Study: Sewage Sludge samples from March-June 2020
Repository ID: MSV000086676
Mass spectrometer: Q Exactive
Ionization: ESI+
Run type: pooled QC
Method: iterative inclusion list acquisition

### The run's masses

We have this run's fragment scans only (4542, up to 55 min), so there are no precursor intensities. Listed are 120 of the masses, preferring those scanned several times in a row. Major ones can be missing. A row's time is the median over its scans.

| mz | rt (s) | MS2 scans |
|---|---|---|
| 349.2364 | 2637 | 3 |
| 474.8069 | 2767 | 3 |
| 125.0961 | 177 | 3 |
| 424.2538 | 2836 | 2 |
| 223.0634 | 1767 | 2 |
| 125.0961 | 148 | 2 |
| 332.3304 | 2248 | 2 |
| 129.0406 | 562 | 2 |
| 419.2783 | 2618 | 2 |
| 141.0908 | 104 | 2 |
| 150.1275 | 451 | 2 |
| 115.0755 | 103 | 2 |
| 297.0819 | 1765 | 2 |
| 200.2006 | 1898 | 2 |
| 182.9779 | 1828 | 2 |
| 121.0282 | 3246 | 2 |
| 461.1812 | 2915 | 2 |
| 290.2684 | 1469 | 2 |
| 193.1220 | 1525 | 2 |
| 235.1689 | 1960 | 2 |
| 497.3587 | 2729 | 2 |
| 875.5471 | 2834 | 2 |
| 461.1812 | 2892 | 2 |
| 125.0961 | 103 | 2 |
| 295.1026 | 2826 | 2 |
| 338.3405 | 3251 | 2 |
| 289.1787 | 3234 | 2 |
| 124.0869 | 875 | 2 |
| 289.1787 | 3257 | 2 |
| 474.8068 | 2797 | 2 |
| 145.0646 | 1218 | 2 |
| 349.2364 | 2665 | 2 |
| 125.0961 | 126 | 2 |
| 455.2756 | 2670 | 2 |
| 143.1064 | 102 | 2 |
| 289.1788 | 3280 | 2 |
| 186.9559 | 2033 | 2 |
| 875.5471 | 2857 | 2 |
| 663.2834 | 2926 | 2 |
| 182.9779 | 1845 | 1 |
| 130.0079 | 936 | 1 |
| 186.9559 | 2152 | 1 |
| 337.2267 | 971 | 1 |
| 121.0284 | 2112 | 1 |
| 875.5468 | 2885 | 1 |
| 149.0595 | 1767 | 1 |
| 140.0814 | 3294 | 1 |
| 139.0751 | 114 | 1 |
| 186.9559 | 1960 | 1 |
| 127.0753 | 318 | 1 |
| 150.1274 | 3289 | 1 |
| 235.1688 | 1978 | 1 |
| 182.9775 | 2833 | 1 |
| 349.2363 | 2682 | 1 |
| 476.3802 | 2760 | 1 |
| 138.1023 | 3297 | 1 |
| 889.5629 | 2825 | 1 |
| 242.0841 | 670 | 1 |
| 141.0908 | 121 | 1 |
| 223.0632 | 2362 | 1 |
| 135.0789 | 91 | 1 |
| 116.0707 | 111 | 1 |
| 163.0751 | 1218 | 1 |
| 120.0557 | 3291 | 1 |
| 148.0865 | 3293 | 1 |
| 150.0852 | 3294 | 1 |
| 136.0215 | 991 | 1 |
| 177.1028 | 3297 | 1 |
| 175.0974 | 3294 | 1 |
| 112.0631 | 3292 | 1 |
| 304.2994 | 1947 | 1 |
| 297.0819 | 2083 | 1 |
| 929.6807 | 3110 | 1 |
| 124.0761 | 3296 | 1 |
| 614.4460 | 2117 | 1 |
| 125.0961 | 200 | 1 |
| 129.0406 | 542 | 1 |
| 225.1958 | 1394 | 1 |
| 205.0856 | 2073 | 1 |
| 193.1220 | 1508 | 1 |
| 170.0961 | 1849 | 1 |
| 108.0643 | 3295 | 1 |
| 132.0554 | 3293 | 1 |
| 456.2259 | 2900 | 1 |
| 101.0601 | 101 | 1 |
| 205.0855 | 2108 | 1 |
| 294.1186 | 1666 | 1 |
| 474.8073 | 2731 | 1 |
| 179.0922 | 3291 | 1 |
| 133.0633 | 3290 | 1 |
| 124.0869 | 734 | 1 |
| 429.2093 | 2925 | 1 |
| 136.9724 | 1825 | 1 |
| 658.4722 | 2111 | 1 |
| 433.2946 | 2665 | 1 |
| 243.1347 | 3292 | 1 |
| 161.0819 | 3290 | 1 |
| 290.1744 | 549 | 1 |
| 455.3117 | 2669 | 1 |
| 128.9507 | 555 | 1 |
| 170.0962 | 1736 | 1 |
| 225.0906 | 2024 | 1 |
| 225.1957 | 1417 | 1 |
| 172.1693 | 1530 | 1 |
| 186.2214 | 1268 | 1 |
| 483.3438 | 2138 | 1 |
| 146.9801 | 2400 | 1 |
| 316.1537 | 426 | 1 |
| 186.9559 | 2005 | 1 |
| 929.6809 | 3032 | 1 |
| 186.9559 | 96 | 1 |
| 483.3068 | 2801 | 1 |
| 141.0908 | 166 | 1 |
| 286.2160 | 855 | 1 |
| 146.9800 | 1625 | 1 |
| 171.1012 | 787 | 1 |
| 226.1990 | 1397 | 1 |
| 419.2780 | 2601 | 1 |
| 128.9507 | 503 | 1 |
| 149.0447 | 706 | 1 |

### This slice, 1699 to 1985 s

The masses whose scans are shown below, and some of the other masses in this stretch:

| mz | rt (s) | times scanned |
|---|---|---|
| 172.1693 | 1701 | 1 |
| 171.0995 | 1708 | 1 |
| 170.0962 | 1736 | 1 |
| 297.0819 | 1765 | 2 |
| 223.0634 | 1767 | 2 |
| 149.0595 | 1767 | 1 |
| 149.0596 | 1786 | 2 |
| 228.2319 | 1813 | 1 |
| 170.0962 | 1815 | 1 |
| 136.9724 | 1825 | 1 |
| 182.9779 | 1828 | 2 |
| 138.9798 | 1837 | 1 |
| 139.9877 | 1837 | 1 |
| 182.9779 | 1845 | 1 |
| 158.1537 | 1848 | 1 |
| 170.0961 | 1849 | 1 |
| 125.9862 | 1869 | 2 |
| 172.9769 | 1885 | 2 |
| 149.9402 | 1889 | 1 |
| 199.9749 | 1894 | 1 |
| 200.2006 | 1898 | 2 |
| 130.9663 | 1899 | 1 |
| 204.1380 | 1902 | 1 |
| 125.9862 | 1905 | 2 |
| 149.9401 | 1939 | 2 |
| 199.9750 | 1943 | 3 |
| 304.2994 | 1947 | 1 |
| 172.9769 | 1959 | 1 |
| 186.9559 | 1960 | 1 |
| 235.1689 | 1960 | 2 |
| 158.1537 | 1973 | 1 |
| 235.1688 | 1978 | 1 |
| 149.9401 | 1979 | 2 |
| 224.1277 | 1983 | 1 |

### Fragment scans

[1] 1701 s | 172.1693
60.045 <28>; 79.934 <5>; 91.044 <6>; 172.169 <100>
Ion C10H22NO+, likely [M+H]+ of C10H21NO; structure open. Confidence 0.96.
Peaks:
  60.045: C2H6NO+
  172.169: precursor
Ranked candidates for C10H21NO [M+H]+:
  WS-23, CNC(=O)C(C)(C(C)C)C(C)C (28%)
  none of these (72%)

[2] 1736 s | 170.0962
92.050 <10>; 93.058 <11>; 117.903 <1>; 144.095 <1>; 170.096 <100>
Ion formula C12H12N+; adduct and structure open. Confidence 1.00. Class: Benzene and substituted derivatives.
Peaks:
  92.050: C6H6N+ loss of C6H6
  93.058: C6H7N+•
  170.096: precursor

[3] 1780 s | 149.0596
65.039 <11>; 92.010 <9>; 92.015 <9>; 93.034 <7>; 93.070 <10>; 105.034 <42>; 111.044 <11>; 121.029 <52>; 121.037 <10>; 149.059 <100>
Ion formula C9H9O2+; adduct and structure open. Confidence 1.00.
Peaks:
  65.039: C5H5+ loss of C4H4O2
  93.034: C6H5O+ loss of C3H4O
  93.070: C7H9+ loss of C2O2
  105.034: C7H5O+ loss of C2H4O
  111.044: C6H7O2+ loss of C3H2
  121.029: C7H5O2+ loss of C2H4
  149.059: precursor
Ranked candidates for C9H10O3 [M+H-H2O]+:
  Ethyl salicylate, CCOC(=O)c1ccccc1O (19%)
  2-Ethoxybenzoic acid, CCOc1ccccc1C(=O)O (3%)
  none of these (78%)

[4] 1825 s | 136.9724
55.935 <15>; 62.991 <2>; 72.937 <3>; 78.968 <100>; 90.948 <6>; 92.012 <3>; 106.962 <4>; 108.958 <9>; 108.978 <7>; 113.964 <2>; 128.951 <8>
Ion formula C3H5O2S2+; adduct and structure open. May be an in-source fragment. Confidence 0.97.
Peaks:
  78.968: CH3S2+ loss of C2H2O2
  106.962: C2H3OS2+ loss of CH2O
  108.978: C2H5OS2+ loss of CO

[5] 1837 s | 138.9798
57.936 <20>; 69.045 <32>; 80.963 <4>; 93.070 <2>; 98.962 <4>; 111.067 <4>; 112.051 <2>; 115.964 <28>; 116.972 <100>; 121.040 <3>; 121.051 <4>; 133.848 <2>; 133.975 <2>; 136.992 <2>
Reads as inorganic or metal-containing ion. Confidence 0.80.

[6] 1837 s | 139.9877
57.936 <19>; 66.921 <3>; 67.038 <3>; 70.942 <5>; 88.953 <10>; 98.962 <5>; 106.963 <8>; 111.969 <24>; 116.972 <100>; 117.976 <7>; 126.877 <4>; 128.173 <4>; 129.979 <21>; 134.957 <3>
Reads as inorganic or metal-containing ion. Confidence 0.80.

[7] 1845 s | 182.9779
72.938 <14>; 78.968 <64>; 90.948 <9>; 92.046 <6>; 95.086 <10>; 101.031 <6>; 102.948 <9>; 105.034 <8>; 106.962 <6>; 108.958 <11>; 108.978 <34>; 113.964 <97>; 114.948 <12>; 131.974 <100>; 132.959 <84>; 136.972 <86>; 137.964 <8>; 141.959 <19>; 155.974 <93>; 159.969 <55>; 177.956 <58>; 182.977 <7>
Ion C4H7O4S2+, likely [M+H]+ of C4H6O4S2; structure open. Much of the strong signal is not assigned to this ion.

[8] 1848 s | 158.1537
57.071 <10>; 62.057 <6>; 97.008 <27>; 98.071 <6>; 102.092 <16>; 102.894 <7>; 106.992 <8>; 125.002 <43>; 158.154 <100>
Ion C9H20NO+, likely [M+H]+ of C9H19NO; structure open.

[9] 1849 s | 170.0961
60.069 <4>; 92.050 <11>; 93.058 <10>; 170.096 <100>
Ion formula C12H12N+; adduct and structure open. Confidence 1.00.
Peaks:
  92.050: C6H6N+ loss of C6H6
  93.058: C6H7N+•
  170.096: precursor

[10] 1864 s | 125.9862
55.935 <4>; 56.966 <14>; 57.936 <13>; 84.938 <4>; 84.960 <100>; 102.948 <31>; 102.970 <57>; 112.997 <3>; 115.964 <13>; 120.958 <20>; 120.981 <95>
Reads as inorganic or metal-containing ion. Confidence 0.80.

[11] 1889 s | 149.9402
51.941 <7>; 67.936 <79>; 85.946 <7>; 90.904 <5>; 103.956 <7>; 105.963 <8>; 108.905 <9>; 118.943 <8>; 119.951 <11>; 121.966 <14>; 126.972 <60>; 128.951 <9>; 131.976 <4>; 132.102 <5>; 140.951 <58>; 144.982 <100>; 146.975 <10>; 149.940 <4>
Reads as inorganic or metal-containing ion. Confidence 0.80.

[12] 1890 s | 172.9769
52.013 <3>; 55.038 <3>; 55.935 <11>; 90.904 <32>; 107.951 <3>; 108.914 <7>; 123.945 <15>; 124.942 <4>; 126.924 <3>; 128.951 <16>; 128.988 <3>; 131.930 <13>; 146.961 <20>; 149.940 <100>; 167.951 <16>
Reads as inorganic or metal-containing ion. Confidence 0.80.

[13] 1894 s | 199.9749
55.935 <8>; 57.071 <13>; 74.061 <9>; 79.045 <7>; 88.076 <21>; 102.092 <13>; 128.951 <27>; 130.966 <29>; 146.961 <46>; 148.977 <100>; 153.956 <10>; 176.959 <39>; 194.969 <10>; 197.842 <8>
Reads as inorganic or metal-containing ion. Confidence 0.80.

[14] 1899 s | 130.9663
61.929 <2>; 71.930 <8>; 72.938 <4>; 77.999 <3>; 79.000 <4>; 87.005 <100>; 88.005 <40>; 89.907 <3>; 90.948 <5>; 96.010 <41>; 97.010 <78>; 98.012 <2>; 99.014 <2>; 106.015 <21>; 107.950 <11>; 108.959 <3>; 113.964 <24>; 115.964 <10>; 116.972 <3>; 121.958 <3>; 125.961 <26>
Probably not a sample metabolite as such: iron adduct ion, FeC2H5NO2+. Confidence 0.97.

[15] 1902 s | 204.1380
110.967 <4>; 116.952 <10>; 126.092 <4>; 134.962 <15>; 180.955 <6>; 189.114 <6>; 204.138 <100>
Tentative composition C13H18NO+. This ion alone may not settle the call.

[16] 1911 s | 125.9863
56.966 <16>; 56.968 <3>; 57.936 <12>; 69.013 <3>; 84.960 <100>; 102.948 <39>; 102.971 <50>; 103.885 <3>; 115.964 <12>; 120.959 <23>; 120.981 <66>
Reads as inorganic or metal-containing ion. Confidence 0.80.

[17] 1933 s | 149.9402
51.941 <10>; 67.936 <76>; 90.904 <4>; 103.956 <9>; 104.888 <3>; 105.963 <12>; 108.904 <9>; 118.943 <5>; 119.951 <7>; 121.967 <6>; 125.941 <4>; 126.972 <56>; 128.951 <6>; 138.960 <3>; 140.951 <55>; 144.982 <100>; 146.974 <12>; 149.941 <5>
Reads as inorganic or metal-containing ion. Confidence 0.80.

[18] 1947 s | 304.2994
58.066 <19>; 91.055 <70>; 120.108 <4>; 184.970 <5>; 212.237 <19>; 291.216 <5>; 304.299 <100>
Benzododecinium, CCCCCCCCCCCC[N+](C)(C)Cc1ccccc1 or a close isomer (C21H38N, [M]+). Confidence 0.96. Class: Benzene and substituted derivatives.
Peaks:
  58.066: C3H8N+
  91.055: C7H7+
  212.237: C14H30N+ loss of C7H8
  304.299: precursor

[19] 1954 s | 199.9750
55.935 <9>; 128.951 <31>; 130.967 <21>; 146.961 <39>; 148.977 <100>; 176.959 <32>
Reads as inorganic or metal-containing ion. Confidence 0.80.

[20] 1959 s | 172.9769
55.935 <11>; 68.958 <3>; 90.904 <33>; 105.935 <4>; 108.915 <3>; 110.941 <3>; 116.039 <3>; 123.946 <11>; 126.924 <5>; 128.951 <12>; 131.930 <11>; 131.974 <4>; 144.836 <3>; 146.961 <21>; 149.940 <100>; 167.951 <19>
Reads as inorganic or metal-containing ion. Confidence 0.80.

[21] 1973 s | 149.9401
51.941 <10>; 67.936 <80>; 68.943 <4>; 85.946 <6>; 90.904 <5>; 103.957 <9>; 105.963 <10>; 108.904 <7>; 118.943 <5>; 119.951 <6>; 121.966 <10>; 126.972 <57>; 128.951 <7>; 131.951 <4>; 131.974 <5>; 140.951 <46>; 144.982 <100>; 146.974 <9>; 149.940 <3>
Reads as inorganic or metal-containing ion. Confidence 0.80.

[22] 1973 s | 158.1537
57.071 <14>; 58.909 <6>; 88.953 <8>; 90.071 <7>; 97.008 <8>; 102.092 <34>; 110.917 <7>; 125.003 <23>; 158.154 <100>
Ion C9H20NO+, likely [M+H]+ of C9H19NO; structure open.

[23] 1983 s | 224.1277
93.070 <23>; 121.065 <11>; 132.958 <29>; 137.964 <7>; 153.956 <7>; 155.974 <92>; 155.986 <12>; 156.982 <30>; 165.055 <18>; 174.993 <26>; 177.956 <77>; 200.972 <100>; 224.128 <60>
Tentative composition C12H18NO3+. The call may need more than this one scan. Much of the strong signal is not assigned to this ion.

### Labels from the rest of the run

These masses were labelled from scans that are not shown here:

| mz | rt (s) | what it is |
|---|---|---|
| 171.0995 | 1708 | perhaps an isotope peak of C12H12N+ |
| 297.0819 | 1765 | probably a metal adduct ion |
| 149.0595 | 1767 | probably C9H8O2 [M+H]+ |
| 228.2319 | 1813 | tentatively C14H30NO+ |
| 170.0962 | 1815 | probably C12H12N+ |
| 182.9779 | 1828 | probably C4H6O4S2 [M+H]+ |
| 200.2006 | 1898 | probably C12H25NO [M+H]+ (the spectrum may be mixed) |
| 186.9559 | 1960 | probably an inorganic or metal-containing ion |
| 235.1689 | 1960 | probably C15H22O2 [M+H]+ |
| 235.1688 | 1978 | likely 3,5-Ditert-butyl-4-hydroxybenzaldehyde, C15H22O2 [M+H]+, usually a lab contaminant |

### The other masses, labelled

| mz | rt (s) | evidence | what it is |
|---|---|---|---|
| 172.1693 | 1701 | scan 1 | probably C10H21NO [M+H]+ |
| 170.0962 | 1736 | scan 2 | C12H12N+ |
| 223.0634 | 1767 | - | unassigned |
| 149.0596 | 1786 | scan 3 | C9H9O2+ |
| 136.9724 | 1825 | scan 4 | probably C3H5O2S2+ |
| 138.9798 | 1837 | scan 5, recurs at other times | probably an inorganic or metal-containing ion (perhaps background, or a peak's tail) |
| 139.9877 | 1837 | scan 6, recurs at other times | probably an inorganic or metal-containing ion (perhaps background, or a peak's tail) |
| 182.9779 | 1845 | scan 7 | probably C4H6O4S2 [M+H]+ (the spectrum may be mixed) |
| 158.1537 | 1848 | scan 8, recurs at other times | probably C9H19NO [M+H]+ (perhaps background, or a peak's tail) |
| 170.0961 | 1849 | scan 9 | C12H12N+ |
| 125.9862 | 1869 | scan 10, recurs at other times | probably an inorganic or metal-containing ion (perhaps background, or a peak's tail) |
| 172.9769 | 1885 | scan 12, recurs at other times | probably an inorganic or metal-containing ion (perhaps background, or a peak's tail) |
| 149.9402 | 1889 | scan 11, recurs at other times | probably an inorganic or metal-containing ion (perhaps background, or a peak's tail) |
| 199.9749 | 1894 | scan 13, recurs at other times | probably an inorganic or metal-containing ion (perhaps background, or a peak's tail) |
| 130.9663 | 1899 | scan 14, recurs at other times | probably an iron adduct ion (perhaps background, or a peak's tail) |
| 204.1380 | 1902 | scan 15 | tentatively C13H18NO+ |
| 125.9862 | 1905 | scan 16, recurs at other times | probably an inorganic or metal-containing ion (perhaps background, or a peak's tail) |
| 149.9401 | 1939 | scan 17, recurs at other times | probably an inorganic or metal-containing ion (perhaps background, or a peak's tail) |
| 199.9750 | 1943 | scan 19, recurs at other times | probably an inorganic or metal-containing ion (perhaps background, or a peak's tail) |
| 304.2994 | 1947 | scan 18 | Benzododecinium or an isomer, C21H38N [M]+, usually a lab contaminant |
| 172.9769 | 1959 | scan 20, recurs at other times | probably an inorganic or metal-containing ion (perhaps background, or a peak's tail) |
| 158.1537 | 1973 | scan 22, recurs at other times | probably C9H19NO [M+H]+ (perhaps background, or a peak's tail) |
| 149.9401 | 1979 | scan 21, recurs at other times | probably an inorganic or metal-containing ion (perhaps background, or a peak's tail) |
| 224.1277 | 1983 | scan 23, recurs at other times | tentatively C12H18NO3+ (the spectrum may be mixed) (perhaps background, or a peak's tail) |